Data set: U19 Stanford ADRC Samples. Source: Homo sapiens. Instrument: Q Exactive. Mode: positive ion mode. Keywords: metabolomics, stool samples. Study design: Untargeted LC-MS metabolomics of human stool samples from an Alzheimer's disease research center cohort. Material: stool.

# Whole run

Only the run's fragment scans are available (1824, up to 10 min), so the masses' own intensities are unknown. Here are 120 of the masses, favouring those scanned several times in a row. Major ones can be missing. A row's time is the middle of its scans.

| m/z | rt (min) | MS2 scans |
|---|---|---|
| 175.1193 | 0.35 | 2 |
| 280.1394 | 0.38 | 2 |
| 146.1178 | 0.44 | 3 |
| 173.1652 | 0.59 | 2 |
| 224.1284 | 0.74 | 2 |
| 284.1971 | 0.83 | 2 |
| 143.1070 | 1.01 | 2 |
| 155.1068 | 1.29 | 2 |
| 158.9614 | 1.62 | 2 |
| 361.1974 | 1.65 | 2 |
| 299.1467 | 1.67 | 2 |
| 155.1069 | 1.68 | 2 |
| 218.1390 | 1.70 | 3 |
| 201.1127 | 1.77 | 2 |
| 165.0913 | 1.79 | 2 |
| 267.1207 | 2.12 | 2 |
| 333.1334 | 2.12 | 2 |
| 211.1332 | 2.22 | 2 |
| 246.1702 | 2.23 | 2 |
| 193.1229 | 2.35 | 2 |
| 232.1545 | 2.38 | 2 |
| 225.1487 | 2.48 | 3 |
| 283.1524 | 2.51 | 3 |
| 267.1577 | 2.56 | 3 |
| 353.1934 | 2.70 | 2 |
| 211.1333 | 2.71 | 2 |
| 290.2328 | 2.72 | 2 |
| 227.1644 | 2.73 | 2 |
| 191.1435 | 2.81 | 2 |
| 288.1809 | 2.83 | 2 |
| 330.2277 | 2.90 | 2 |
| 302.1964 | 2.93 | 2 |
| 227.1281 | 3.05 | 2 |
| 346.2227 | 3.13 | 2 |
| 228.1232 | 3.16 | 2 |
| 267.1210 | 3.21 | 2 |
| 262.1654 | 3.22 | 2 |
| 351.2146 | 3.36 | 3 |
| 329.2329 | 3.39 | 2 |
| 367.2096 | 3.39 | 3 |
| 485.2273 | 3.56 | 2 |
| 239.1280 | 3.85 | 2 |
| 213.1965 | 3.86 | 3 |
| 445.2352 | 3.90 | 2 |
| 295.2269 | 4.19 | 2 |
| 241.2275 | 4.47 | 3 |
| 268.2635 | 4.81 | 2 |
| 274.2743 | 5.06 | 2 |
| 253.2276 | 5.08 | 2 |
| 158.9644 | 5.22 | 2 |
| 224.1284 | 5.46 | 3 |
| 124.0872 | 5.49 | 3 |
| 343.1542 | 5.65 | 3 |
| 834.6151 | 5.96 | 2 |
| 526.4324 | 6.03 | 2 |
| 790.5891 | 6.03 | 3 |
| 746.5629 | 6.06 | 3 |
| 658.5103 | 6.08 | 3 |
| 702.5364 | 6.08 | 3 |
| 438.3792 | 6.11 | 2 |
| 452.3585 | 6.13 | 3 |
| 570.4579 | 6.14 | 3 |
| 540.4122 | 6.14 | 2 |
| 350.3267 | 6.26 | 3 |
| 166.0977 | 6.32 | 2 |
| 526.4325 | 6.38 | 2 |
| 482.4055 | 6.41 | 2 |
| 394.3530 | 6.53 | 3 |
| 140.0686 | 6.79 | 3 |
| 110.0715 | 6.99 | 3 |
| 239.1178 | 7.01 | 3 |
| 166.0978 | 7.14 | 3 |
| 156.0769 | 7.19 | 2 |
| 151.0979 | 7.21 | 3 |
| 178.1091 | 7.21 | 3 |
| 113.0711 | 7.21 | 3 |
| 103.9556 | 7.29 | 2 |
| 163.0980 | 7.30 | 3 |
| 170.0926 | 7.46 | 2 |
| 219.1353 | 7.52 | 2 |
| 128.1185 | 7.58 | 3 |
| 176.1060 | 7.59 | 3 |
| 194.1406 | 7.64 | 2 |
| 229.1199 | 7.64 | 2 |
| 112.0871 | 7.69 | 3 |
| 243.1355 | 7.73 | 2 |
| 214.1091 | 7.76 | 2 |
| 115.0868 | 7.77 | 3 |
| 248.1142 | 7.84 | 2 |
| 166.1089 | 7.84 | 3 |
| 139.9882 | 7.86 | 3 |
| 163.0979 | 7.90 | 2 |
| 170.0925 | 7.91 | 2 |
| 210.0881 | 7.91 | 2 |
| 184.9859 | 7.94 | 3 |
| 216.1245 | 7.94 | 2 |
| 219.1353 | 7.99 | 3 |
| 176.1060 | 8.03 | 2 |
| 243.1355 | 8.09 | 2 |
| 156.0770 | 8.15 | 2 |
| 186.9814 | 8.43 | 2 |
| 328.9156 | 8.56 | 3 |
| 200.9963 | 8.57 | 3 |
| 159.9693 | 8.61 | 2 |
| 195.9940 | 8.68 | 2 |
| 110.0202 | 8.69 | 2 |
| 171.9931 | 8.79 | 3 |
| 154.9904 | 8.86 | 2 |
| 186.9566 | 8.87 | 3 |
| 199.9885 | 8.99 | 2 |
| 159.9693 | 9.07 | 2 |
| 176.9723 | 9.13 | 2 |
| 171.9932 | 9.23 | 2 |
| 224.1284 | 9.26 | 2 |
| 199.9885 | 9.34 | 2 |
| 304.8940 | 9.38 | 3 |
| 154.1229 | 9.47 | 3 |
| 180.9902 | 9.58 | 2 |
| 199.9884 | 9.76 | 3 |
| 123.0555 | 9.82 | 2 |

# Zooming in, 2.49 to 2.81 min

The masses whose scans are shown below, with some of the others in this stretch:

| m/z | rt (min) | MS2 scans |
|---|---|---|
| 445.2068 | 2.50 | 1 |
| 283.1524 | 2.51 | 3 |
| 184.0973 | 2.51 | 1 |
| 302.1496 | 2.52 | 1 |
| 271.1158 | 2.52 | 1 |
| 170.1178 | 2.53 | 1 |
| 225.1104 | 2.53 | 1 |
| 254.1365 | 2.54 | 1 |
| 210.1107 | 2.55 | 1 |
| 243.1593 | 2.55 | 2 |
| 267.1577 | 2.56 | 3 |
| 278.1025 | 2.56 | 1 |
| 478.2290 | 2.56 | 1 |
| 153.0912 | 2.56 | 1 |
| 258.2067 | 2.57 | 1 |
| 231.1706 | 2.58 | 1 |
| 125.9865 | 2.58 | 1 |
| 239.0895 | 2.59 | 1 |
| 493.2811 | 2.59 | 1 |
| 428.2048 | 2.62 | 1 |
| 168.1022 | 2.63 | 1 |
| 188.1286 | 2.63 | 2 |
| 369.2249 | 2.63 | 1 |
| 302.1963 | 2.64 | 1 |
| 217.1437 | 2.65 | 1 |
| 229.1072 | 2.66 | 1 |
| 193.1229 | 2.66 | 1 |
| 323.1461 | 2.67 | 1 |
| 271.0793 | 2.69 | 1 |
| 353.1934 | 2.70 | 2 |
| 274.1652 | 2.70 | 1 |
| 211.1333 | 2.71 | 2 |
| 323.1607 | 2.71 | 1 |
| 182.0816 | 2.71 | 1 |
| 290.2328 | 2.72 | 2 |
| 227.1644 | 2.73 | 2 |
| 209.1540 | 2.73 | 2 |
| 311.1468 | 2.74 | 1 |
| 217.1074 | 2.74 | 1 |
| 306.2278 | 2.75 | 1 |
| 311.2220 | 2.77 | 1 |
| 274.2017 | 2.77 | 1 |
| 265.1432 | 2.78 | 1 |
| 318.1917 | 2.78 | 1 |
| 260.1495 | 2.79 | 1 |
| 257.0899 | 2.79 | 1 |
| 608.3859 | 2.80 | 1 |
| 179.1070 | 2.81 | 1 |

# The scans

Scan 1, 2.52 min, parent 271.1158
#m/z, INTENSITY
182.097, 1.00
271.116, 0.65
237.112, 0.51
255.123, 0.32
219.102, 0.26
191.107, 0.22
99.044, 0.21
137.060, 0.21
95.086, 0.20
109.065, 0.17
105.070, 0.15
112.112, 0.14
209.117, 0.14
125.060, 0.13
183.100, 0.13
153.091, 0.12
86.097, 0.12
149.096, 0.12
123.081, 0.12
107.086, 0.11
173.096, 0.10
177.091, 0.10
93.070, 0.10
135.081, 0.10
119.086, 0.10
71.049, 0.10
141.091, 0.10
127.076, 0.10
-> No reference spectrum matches. No confident formula. Fragments with one fitting formula: 141.091 C8H13O2+, 135.081 C9H11O+, 127.076 C7H11O2+, 119.086 C9H11+, 112.112 C7H14N+, 109.065 C7H9O+, 107.086 C8H11+, 105.070 C8H9+, 99.044 C5H7O2+, 95.086 C7H11+, 93.070 C7H9+, 86.097 C5H12N+, 71.049 C4H7O+.

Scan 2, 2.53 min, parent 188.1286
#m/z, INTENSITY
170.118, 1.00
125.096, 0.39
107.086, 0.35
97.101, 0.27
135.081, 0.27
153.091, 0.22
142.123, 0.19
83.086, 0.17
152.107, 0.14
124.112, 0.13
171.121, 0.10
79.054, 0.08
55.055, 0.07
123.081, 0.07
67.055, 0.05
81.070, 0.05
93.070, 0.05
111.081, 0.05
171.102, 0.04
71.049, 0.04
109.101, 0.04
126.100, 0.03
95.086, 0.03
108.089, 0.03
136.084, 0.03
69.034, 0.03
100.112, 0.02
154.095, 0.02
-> [M+H]+ of C9H17NO3; best candidate, uncertain: 9-amino-9-oxononanoic acid, NC(=O)CCCCCCCC(=O)O. Estimated probability 0.52. Likely class: Fatty Acyls.
Ranked candidates for C9H17NO3 [M+H]+: 9-amino-9-oxononanoic acid, NC(=O)CCCCCCCC(=O)O 0.52 | 8-amino-7-oxononanoic acid, CC(N)C(=O)CCCCCC(=O)O 0.07 | 8-amino-2-methyl-8-oxooctanoic acid, CC(CCCCCC(N)=O)C(=O)O 0.05 | other 0.36
Assigned peaks: 171.102 = C9H15O3+ loss of NH3 | 170.118 = C9H16NO2+ loss of H2O | 153.091 = C9H13O2+ loss of H2O + NH3 | 152.107 = C9H14NO+ loss of 2 H2O | 142.123 = C8H16NO+ loss of CH2O2 | 135.081 = C9H11O+ loss of 2 H2O + NH3 | 125.096 = C8H13O+ loss of CH5NO2 | 124.112 = C8H14N+ loss of CH2O2 + H2O | 123.081 = C8H11O+ | 111.081 = C7H11O+ loss of C2H7NO2 | 107.086 = C8H11+ | 97.101 = C7H13+ loss of C2H5NO3 | 93.070 = C7H9+ | 83.086 = C6H11+ loss of C3H7NO3 | 81.070 = C6H9+ loss of C3H9NO3 | 79.054 = C6H7+ | 67.055 = C5H7+ loss of C4H11NO3 | 55.055 = C4H7+ loss of C5H11NO3

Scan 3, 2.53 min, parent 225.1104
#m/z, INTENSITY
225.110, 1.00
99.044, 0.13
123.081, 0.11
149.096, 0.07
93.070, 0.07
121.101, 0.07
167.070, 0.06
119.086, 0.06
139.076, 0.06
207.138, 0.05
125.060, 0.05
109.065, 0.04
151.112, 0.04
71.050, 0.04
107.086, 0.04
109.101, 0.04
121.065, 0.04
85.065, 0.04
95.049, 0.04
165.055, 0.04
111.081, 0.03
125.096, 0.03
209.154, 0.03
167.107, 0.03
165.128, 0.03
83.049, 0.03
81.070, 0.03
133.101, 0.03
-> Ion formula probably C10H18NaO4+. The call may need more than this one scan. Estimated probability 0.66.
Assigned peaks: 225.110 = C10H18NaO4+ (precursor) | 167.107 = C10H15O2+ | 151.112 = C10H15O+ | 149.096 = C10H13O+ | 139.076 = C8H11O2+ | 133.101 = C10H13+ | 125.096 = C8H13O+ loss of C2H5NaO3 | 125.060 = C7H9O2+ | 123.081 = C8H11O+ | 121.101 = C9H13+ | 121.065 = C8H9O+ | 119.086 = C9H11+ | 111.081 = C7H11O+ loss of C3H7NaO3 | 109.101 = C8H13+ loss of C2H5NaO4 | 109.065 = C7H9O+ | 107.086 = C8H11+ | 99.044 = C5H7O2+ loss of C5H11NaO2 | 95.049 = C6H7O+ | 93.070 = C7H9+ | 85.065 = C5H9O+ loss of C5H9NaO3 | 83.049 = C5H7O+ loss of C5H11NaO3 | 81.070 = C6H9+ loss of C4H9NaO4 | 71.050 = C4H7O+ loss of C6H11NaO3

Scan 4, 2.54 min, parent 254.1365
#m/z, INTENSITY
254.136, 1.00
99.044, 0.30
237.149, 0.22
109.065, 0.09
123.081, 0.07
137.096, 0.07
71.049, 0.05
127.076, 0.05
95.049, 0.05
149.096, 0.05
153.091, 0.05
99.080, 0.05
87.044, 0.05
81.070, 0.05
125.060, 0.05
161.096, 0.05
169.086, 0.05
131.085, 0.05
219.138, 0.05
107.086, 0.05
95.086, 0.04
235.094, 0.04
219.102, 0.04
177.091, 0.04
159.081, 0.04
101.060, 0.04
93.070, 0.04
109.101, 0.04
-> Ion formula C11H21NNaO4+; adduct and structure open. Another ion of the same compound would help confirm this. Estimated probability 0.98.
Assigned peaks: 254.136 = C11H21NNaO4+ (precursor) | 177.091 = C11H13O2+ | 169.086 = C9H13O3+ | 161.096 = C11H13O+ | 159.081 = C11H11O+ | 153.091 = C9H13O2+ | 149.096 = C10H13O+ | 137.096 = C9H13O+ | 131.085 = C10H11+ | 127.076 = C7H11O2+ loss of C4H10NNaO2 | 125.060 = C7H9O2+ | 123.081 = C8H11O+ | 109.101 = C8H13+ loss of C3H8NNaO4 | 109.065 = C7H9O+ | 107.086 = C8H11+ | 101.060 = C5H9O2+ loss of C6H12NNaO2 | 99.080 = C6H11O+ loss of C5H10NNaO3 | 99.044 = C5H7O2+ loss of C6H14NNaO2 | 95.086 = C7H11+ loss of C4H10NNaO4 | 95.049 = C6H7O+ | 93.070 = C7H9+ | 87.044 = C4H7O2+ loss of C7H14NNaO2 | 81.070 = C6H9+ loss of C5H12NNaO4 | 71.049 = C4H7O+ loss of C7H14NNaO3

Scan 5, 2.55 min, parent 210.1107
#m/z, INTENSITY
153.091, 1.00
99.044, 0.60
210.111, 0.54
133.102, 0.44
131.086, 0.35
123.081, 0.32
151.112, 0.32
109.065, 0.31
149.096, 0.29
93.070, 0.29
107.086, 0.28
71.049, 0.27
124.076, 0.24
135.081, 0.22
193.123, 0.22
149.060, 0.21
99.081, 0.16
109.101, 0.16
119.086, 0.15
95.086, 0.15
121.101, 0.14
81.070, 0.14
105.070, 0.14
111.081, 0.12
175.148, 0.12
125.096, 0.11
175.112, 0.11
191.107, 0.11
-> Elutes with scan 2, and together they fit one molecule, C9H17NO3, as [M+H]+ there and [M+Na]+ here. Going by this scan only: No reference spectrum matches. No confident formula. Fragments with one fitting formula: 125.096 C8H13O+, 123.081 C8H11O+, 121.101 C9H13+, 111.081 C7H11O+, 109.101 C8H13+, 109.065 C7H9O+, 107.086 C8H11+, 105.070 C8H9+, 99.081 C6H11O+, 99.044 C5H7O2+, 95.086 C7H11+, 93.070 C7H9+, 81.070 C6H9+, 71.049 C4H7O+.

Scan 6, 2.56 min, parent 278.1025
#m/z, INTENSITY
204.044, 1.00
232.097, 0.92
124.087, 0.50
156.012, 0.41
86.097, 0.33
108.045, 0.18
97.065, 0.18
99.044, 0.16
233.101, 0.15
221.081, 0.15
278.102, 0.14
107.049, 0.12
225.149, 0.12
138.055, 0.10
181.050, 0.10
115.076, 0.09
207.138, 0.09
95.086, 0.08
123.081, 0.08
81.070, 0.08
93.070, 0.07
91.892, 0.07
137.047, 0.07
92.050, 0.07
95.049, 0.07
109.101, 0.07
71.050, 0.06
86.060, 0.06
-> Ion formula probably C14H16NO5+.

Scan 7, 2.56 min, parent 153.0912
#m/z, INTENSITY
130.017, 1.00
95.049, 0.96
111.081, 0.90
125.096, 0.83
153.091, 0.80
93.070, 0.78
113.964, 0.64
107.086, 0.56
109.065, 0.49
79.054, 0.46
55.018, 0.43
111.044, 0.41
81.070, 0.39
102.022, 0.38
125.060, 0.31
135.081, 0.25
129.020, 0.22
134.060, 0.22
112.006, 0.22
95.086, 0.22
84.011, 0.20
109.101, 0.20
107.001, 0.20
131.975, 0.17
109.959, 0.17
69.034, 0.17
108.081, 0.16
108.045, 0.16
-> Ion C9H13O2+, likely [M+H]+ of C9H12O2; structure open. Estimated probability 0.89.
Assigned peaks: 153.091 = C9H13O2+ (precursor) | 135.081 = C9H11O+ loss of H2O | 125.096 = C8H13O+ loss of CO | 125.060 = C7H9O2+ loss of C2H4 | 111.081 = C7H11O+ loss of C2H2O | 111.044 = C6H7O2+ loss of C3H6 | 109.101 = C8H13+ loss of CO2 | 109.065 = C7H9O+ loss of C2H4O | 107.086 = C8H11+ loss of CH2O2 | 95.086 = C7H11+ loss of C2H2O2 | 95.049 = C6H7O+ loss of C3H6O | 93.070 = C7H9+ loss of C2H4O2 | 81.070 = C6H9+ loss of C3H4O2 | 79.054 = C6H7+ loss of C3H6O2 | 69.034 = C4H5O+ loss of C5H8O | 55.018 = C3H3O+ loss of C6H10O

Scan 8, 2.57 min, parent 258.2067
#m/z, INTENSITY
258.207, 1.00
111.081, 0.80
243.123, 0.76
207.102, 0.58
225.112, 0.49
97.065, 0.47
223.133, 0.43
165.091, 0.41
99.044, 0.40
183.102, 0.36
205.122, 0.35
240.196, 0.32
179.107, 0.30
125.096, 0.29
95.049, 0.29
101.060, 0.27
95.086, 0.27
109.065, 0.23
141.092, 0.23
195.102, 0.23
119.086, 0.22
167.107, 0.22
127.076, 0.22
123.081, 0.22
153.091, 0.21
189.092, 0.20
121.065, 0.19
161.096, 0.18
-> Ion C14H28NO3+, likely [M+H]+ of C14H27NO3; structure open. Estimated probability 0.88.
Ranked candidates for C14H27NO3 [M+H]+: CC1NC(CCCCCCCC(=O)O)CCC1O 0.12 | other 0.88
Assigned peaks: 258.207 = C14H28NO3+ (precursor) | 240.196 = C14H26NO2+ loss of H2O | 141.092 = C8H13O2+ loss of C6H15NO | 127.076 = C7H11O2+ loss of C7H17NO | 125.096 = C8H13O+ loss of C6H15NO2 | 123.081 = C8H11O+ | 121.065 = C8H9O+ | 119.086 = C9H11+ | 111.081 = C7H11O+ loss of C7H17NO2 | 109.065 = C7H9O+ | 101.060 = C5H9O2+ loss of C9H19NO | 99.044 = C5H7O2+ loss of C9H21NO | 97.065 = C6H9O+ loss of C8H19NO2 | 95.086 = C7H11+ loss of C7H17NO3 | 95.049 = C6H7O+

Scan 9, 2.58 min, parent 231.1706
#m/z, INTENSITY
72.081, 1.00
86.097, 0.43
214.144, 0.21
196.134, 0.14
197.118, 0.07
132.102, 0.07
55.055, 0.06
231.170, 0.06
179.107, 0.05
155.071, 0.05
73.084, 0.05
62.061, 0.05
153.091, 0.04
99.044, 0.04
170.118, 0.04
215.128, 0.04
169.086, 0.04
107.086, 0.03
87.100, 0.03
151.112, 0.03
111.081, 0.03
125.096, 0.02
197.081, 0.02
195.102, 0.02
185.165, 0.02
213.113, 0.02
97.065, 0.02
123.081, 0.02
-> Ion C11H23N2O3+, likely [M+H]+ of C11H22N2O3; structure open. Estimated probability 0.97. Likely class: Carboxylic acids and derivatives.
Ranked candidates for C11H22N2O3 [M+H]+: Valylleucine, CC(C)CC(NC(=O)C(N)C(C)C)C(=O)O 0.17 | ValylIsoleucine, CCC(C)C(NC(=O)C(N)C(C)C)C(=O)O 0.11 | other 0.72
Assigned peaks: 231.170 = C11H23N2O3+ (precursor) | 214.144 = C11H20NO3+ loss of NH3 | 196.134 = C11H18NO2+ loss of H2O + NH3 | 153.091 = C9H13O2+ | 132.102 = C6H14NO2+ loss of C5H9NO | 99.044 = C5H7O2+ loss of C6H16N2O | 86.097 = C5H12N+ loss of C6H11NO3 | 72.081 = C4H10N+ loss of C7H13NO3 | 62.061 = C2H8NO+ loss of C9H15NO2 | 55.055 = C4H7+ loss of C7H16N2O3

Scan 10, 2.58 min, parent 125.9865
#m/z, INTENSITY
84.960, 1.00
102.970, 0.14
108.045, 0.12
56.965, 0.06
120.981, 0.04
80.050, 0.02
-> Likely calcium adduct ion: CaC3H4NO2+. Estimated probability 0.65.

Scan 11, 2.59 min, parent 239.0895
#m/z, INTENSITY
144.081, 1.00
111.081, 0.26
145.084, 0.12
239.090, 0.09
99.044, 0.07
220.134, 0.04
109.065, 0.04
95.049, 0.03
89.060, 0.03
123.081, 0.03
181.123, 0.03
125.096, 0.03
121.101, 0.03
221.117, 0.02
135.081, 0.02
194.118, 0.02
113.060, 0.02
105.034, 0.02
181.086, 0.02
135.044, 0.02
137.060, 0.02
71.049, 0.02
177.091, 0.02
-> Ion formula probably C10H16NaO5+. Another ion of the same compound would help confirm this. Much of the strong signal is not assigned to this ion.

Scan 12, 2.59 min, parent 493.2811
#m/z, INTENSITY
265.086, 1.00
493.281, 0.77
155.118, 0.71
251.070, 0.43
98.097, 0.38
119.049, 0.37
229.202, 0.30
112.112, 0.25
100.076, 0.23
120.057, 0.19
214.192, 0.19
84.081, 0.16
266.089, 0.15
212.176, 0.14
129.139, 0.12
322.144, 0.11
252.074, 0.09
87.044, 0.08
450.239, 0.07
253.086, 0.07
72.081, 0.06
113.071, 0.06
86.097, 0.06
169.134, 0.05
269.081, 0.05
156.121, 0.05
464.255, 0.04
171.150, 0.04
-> [M+H]+ of C28H36N4O4; a weak lead is O=C1C2c3cc(ccc3OC2c2ccc(O)cc2)C2CC(O)=NCCCN1CCCCNCCCN2 or something close to it. Estimated probability 0.51.
Ranked candidates for C28H36N4O4 [M+H]+: O=C1C2c3cc(ccc3OC2c2ccc(O)cc2)C2CC(O)=NCCCN1CCCCNCCCN2 0.35 | O=C1CC2NCCCNCCCCN(CCCN1)C(=O)C=Cc1ccc(O)c(c1)Oc1ccc2cc1 0.12 | O=C1CC2NCCCNCCCCN(CCCN1)C(=O)C1c3c(cccc32)OC1c1ccc(O)cc1 0.11 | O=C1CC2NCCCCNCCCN(CCCN1)C(=O)C1c3cc2ccc3OC1c1ccc(O)cc1 0.06 | other 0.36
Assigned peaks: 493.281 = C28H37N4O4+ (precursor) | 464.255 = C27H34N3O4+ loss of CH3N | 450.239 = C26H32N3O4+ loss of C2H5N | 322.144 = C20H20NO3+ loss of C8H17N3O | 269.081 = C16H13O4+ | 265.086 = C17H13O3+ | 253.086 = C16H13O3+ | 251.070 = C16H11O3+ | 229.202 = C11H25N4O+ | 214.192 = C11H24N3O+ | 212.176 = C11H22N3O+ | 171.150 = C9H19N2O+ | 169.134 = C9H17N2O+ | 155.118 = C8H15N2O+ | 129.139 = C7H17N2+ | 120.057 = C8H8O+• | 119.049 = C8H7O+ | 113.071 = C5H9N2O+ | 112.112 = C7H14N+ | 100.076 = C5H10NO+ | 98.097 = C6H12N+ | 87.044 = C4H7O2+ | 86.097 = C5H12N+ | 84.081 = C5H10N+ | 72.081 = C4H10N+

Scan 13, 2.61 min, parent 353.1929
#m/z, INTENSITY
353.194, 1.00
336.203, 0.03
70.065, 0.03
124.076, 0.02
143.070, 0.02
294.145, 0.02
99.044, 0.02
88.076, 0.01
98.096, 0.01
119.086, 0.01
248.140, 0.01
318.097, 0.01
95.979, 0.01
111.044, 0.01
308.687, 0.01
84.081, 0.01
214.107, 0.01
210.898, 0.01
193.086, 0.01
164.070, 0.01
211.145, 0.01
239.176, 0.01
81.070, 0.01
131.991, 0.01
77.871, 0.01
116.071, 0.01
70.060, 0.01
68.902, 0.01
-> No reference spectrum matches. No confident formula. Fragments with one fitting formula: 143.070 C7H11O3+, 124.076 C7H10NO+, 119.086 C9H11+, 116.071 C5H10NO2+, 111.044 C6H7O2+, 99.044 C5H7O2+, 98.096 C6H12N+, 88.076 C4H10NO+, 84.081 C5H10N+, 81.070 C6H9+, 70.065 C4H8N+. Possible markers: 84.081 (lysine or pipecolate immonium), 70.065 (proline immonium).

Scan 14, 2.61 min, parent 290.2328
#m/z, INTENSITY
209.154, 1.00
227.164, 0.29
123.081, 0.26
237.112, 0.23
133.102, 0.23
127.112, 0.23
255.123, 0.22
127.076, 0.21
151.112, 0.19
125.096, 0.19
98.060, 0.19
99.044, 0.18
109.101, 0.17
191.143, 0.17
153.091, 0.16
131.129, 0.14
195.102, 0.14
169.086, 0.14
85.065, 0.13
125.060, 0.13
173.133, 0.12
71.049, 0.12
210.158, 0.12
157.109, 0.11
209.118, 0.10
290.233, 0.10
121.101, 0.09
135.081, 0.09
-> Ion formula probably C15H32NO4+. Estimated probability 0.61.
Assigned peaks: 290.233 = C15H32NO4+ (precursor) | 227.164 = C13H23O3+ | 209.154 = C13H21O2+ | 191.143 = C13H19O+ | 173.133 = C13H17+ | 153.091 = C9H13O2+ | 151.112 = C10H15O+ | 135.081 = C9H11O+ | 133.102 = C10H13+ | 127.112 = C8H15O+ loss of C7H17NO3 | 127.076 = C7H11O2+ | 125.096 = C8H13O+ | 125.060 = C7H9O2+ | 123.081 = C8H11O+ | 121.101 = C9H13+ | 109.101 = C8H13+ | 99.044 = C5H7O2+ | 85.065 = C5H9O+ | 71.049 = C4H7O+

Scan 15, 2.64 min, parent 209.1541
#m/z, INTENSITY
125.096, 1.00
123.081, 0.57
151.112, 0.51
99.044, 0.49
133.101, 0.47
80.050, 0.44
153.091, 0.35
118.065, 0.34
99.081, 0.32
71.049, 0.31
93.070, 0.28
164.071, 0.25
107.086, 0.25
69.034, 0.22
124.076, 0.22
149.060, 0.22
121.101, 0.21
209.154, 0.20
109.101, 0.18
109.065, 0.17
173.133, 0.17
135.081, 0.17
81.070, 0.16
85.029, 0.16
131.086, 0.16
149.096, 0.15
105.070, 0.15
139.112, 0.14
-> Ion C13H21O2+, likely [M+H]+ of C13H20O2; structure open. Estimated probability 0.76.
Ranked candidates for C13H20O2 [M+H]+: CC(=O)C=CC12OC1(C)CCCC2(C)C 0.11 | 3,5,5-trimethyl-4-(3-oxobutyl)cyclohex-2-en-1-one, CC(=O)CCC1C(C)=CC(=O)CC1(C)C 0.09 | other 0.80
Assigned peaks: 209.154 = C13H21O2+ (precursor) | 173.133 = C13H17+ loss of 2 H2O | 153.091 = C9H13O2+ loss of C4H8 | 151.112 = C10H15O+ loss of C3H6O | 149.096 = C10H13O+ loss of C3H8O | 139.112 = C9H15O+ loss of C4H6O | 135.081 = C9H11O+ loss of C4H10O | 133.101 = C10H13+ loss of C3H8O2 | 131.086 = C10H11+ | 125.096 = C8H13O+ loss of C5H8O | 123.081 = C8H11O+ loss of C5H10O | 121.101 = C9H13+ loss of C4H8O2 | 109.101 = C8H13+ loss of C5H8O2 | 109.065 = C7H9O+ loss of C6H12O | 107.086 = C8H11+ loss of C5H10O2 | 105.070 = C8H9+ loss of C5H12O2 | 99.081 = C6H11O+ loss of C7H10O | 99.044 = C5H7O2+ loss of C8H14 | 93.070 = C7H9+ loss of C6H12O2 | 85.029 = C4H5O2+ loss of C9H16 | 81.070 = C6H9+ loss of C7H12O2 | 71.049 = C4H7O+ loss of C9H14O | 69.034 = C4H5O+ loss of C9H16O

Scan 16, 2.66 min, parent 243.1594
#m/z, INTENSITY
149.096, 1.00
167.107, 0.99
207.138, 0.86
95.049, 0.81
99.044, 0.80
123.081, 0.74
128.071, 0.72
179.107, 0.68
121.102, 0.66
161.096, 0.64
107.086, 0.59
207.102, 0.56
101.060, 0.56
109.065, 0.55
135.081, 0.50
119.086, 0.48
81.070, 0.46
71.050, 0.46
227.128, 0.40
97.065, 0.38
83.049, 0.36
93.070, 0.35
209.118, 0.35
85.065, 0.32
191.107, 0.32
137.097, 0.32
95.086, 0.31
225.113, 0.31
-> Ion C13H23O4+, likely [M+H]+ of C13H22O4; structure open. Estimated probability 0.86.
Assigned peaks: 227.128 = C12H19O4+ loss of CH4 | 209.118 = C12H17O3+ | 207.138 = C13H19O2+ loss of 2 H2O | 191.107 = C12H15O2+ | 179.107 = C11H15O2+ | 167.107 = C10H15O2+ loss of C3H8O2 | 161.096 = C11H13O+ | 149.096 = C10H13O+ | 137.097 = C9H13O+ loss of C4H10O3 | 123.081 = C8H11O+ loss of C5H12O3 | 121.102 = C9H13+ loss of C4H10O4 | 119.086 = C9H11+ | 109.065 = C7H9O+ loss of C6H14O3 | 107.086 = C8H11+ loss of C5H12O4 | 101.060 = C5H9O2+ loss of C8H14O2 | 99.044 = C5H7O2+ loss of C8H16O2 | 97.065 = C6H9O+ loss of C7H14O3 | 95.086 = C7H11+ loss of C6H12O4 | 95.049 = C6H7O+ loss of C7H16O3 | 93.070 = C7H9+ loss of C6H14O4 | 85.065 = C5H9O+ loss of C8H14O3 | 83.049 = C5H7O+ loss of C8H16O3 | 81.070 = C6H9+ loss of C7H14O4 | 71.050 = C4H7O+ loss of C9H16O3

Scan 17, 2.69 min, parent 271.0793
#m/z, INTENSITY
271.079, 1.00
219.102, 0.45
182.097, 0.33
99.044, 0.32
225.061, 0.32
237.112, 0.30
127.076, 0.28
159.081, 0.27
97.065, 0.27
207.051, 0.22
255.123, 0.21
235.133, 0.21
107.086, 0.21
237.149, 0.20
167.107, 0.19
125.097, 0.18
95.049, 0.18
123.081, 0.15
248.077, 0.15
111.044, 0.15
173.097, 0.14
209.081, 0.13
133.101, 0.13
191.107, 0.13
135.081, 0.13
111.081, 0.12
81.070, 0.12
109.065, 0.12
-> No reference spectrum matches. No confident formula. Fragments with one fitting formula: 133.101 C10H13+, 127.076 C7H11O2+, 111.081 C7H11O+, 111.044 C6H7O2+, 109.065 C7H9O+, 107.086 C8H11+, 99.044 C5H7O2+, 97.065 C6H9O+, 95.049 C6H7O+, 81.070 C6H9+.

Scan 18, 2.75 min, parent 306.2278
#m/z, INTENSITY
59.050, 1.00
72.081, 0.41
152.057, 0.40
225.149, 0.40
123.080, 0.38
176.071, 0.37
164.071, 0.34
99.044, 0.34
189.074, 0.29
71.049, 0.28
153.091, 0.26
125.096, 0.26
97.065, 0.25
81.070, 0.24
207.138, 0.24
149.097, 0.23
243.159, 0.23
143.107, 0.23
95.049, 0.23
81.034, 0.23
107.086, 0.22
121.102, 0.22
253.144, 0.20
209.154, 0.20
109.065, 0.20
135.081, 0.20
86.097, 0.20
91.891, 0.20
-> Ion formula probably C15H32NO5+. A better scan would help confirm this. Estimated probability 0.76.
Assigned peaks: 243.159 = C13H23O4+ | 225.149 = C13H21O3+ | 209.154 = C13H21O2+ | 207.138 = C13H19O2+ | 153.091 = C9H13O2+ | 149.097 = C10H13O+ | 143.107 = C8H15O2+ loss of C7H17NO3 | 135.081 = C9H11O+ | 125.096 = C8H13O+ | 123.080 = C8H11O+ | 121.102 = C9H13+ | 109.065 = C7H9O+ | 107.086 = C8H11+ | 99.044 = C5H7O2+ | 97.065 = C6H9O+ | 95.049 = C6H7O+ | 81.070 = C6H9+ | 81.034 = C5H5O+ | 71.049 = C4H7O+ | 59.050 = C3H7O+

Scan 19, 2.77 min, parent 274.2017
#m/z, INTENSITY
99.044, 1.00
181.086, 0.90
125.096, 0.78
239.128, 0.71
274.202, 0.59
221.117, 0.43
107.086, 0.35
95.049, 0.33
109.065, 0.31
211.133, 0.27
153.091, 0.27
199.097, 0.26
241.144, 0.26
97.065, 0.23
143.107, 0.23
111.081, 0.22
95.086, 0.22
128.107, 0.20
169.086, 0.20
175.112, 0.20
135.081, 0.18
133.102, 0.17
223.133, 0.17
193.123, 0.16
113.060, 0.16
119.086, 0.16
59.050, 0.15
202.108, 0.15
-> Ion C14H28NO4+, likely [M+NH4]+ of C14H24O4; structure open. Estimated probability 0.78.
Assigned peaks: 274.202 = C14H28NO4+ (precursor) | 211.133 = C12H19O3+ | 202.108 = C9H16NO4+ loss of C5H12 | 193.123 = C12H17O2+ | 175.112 = C12H15O+ | 143.107 = C8H15O2+ loss of C6H13NO2 | 135.081 = C9H11O+ | 133.102 = C10H13+ | 125.096 = C8H13O+ loss of C6H15NO3 | 119.086 = C9H11+ | 113.060 = C6H9O2+ loss of C8H19NO2 | 111.081 = C7H11O+ loss of C7H17NO3 | 109.065 = C7H9O+ | 107.086 = C8H11+ | 99.044 = C5H7O2+ loss of C9H21NO2 | 97.065 = C6H9O+ loss of C8H19NO3 | 95.086 = C7H11+ loss of C7H17NO4 | 95.049 = C6H7O+ | 59.050 = C3H7O+

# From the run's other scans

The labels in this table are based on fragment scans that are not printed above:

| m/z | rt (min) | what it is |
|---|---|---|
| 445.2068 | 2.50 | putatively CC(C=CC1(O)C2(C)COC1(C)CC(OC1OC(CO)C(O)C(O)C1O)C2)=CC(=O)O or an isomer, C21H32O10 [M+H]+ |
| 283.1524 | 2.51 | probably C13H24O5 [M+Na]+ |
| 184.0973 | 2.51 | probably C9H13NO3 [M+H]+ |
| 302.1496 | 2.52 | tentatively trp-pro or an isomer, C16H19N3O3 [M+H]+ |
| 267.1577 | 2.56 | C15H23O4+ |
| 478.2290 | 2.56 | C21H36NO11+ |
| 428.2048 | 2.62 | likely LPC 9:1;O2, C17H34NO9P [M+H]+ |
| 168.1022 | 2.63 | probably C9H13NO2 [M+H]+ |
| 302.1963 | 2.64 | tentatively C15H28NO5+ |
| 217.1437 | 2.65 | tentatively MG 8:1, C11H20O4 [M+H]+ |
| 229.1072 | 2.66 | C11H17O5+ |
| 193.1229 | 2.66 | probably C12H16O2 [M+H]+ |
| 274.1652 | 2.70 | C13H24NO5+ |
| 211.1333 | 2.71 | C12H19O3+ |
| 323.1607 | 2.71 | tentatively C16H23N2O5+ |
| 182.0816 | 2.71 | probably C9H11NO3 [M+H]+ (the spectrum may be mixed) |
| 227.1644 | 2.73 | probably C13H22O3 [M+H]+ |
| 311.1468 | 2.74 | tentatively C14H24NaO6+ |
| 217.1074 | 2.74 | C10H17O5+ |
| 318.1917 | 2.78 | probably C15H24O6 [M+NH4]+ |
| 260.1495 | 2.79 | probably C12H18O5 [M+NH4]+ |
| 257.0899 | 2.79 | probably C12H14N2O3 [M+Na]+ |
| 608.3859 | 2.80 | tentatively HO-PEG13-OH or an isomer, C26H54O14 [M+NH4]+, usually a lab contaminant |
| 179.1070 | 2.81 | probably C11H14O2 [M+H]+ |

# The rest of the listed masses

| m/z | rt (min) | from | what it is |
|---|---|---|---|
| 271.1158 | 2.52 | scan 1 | unlabelled |
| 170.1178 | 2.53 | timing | probably [M+NH4]+ of the molecule that gives 153.0912 (C9H12O2) |
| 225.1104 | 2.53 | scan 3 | tentatively C10H18NaO4+ |
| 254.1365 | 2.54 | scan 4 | probably C11H21NNaO4+ |
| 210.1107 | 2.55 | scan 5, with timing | probably [M+Na]+ of the molecule that gives 188.1286 (tentatively 9-amino-9-oxononanoic acid) |
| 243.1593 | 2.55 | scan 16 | probably C13H22O4 [M+H]+ |
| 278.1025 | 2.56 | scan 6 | tentatively C14H16NO5+ |
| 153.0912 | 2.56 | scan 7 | probably C9H12O2 [M+H]+ |
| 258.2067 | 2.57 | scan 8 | probably C14H27NO3 [M+H]+ |
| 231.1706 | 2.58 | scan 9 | probably C11H22N2O3 [M+H]+ |
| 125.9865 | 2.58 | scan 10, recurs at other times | probably a calcium adduct ion (perhaps background, or a peak's tail) |
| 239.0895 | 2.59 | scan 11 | tentatively C10H16NaO5+ (the spectrum may be mixed) |
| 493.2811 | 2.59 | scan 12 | tentatively O=C1C2c3cc(ccc3OC2c2ccc(O)cc2)C2CC(O)=NCCCN1CCCCNCCCN2 or an isomer, C28H36N4O4 [M+H]+ |
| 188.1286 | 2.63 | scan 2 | tentatively 9-amino-9-oxononanoic acid, C9H17NO3 [M+H]+ |
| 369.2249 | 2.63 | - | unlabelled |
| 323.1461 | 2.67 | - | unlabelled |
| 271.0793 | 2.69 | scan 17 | unlabelled |
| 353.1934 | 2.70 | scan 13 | unlabelled |
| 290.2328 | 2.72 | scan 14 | tentatively C15H32NO4+ |
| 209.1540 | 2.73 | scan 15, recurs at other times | probably C13H20O2 [M+H]+ (perhaps background, or a peak's tail) |
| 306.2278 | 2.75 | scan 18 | tentatively C15H32NO5+ |
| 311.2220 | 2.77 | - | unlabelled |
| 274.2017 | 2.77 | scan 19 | probably C14H24O4 [M+NH4]+ |
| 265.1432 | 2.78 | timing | probably [M+H-2H2O]+ of the molecule that gives 318.1917 (C15H24O6) |

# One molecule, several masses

- At 2.56 min, 2 masses probably come from one molecule, C9H12O2: 153.0912 [M+H]+ and 170.1178 [M+NH4]+.
- At 2.63 min, 2 masses probably come from one molecule, tentatively 9-amino-9-oxononanoic acid (C9H17NO3): 188.1286 [M+H]+ and 210.1107 [M+Na]+.
- At 2.78 min, 2 masses probably come from one molecule, C15H24O6: 318.1917 [M+NH4]+ and 265.1432 [M+H-2H2O]+.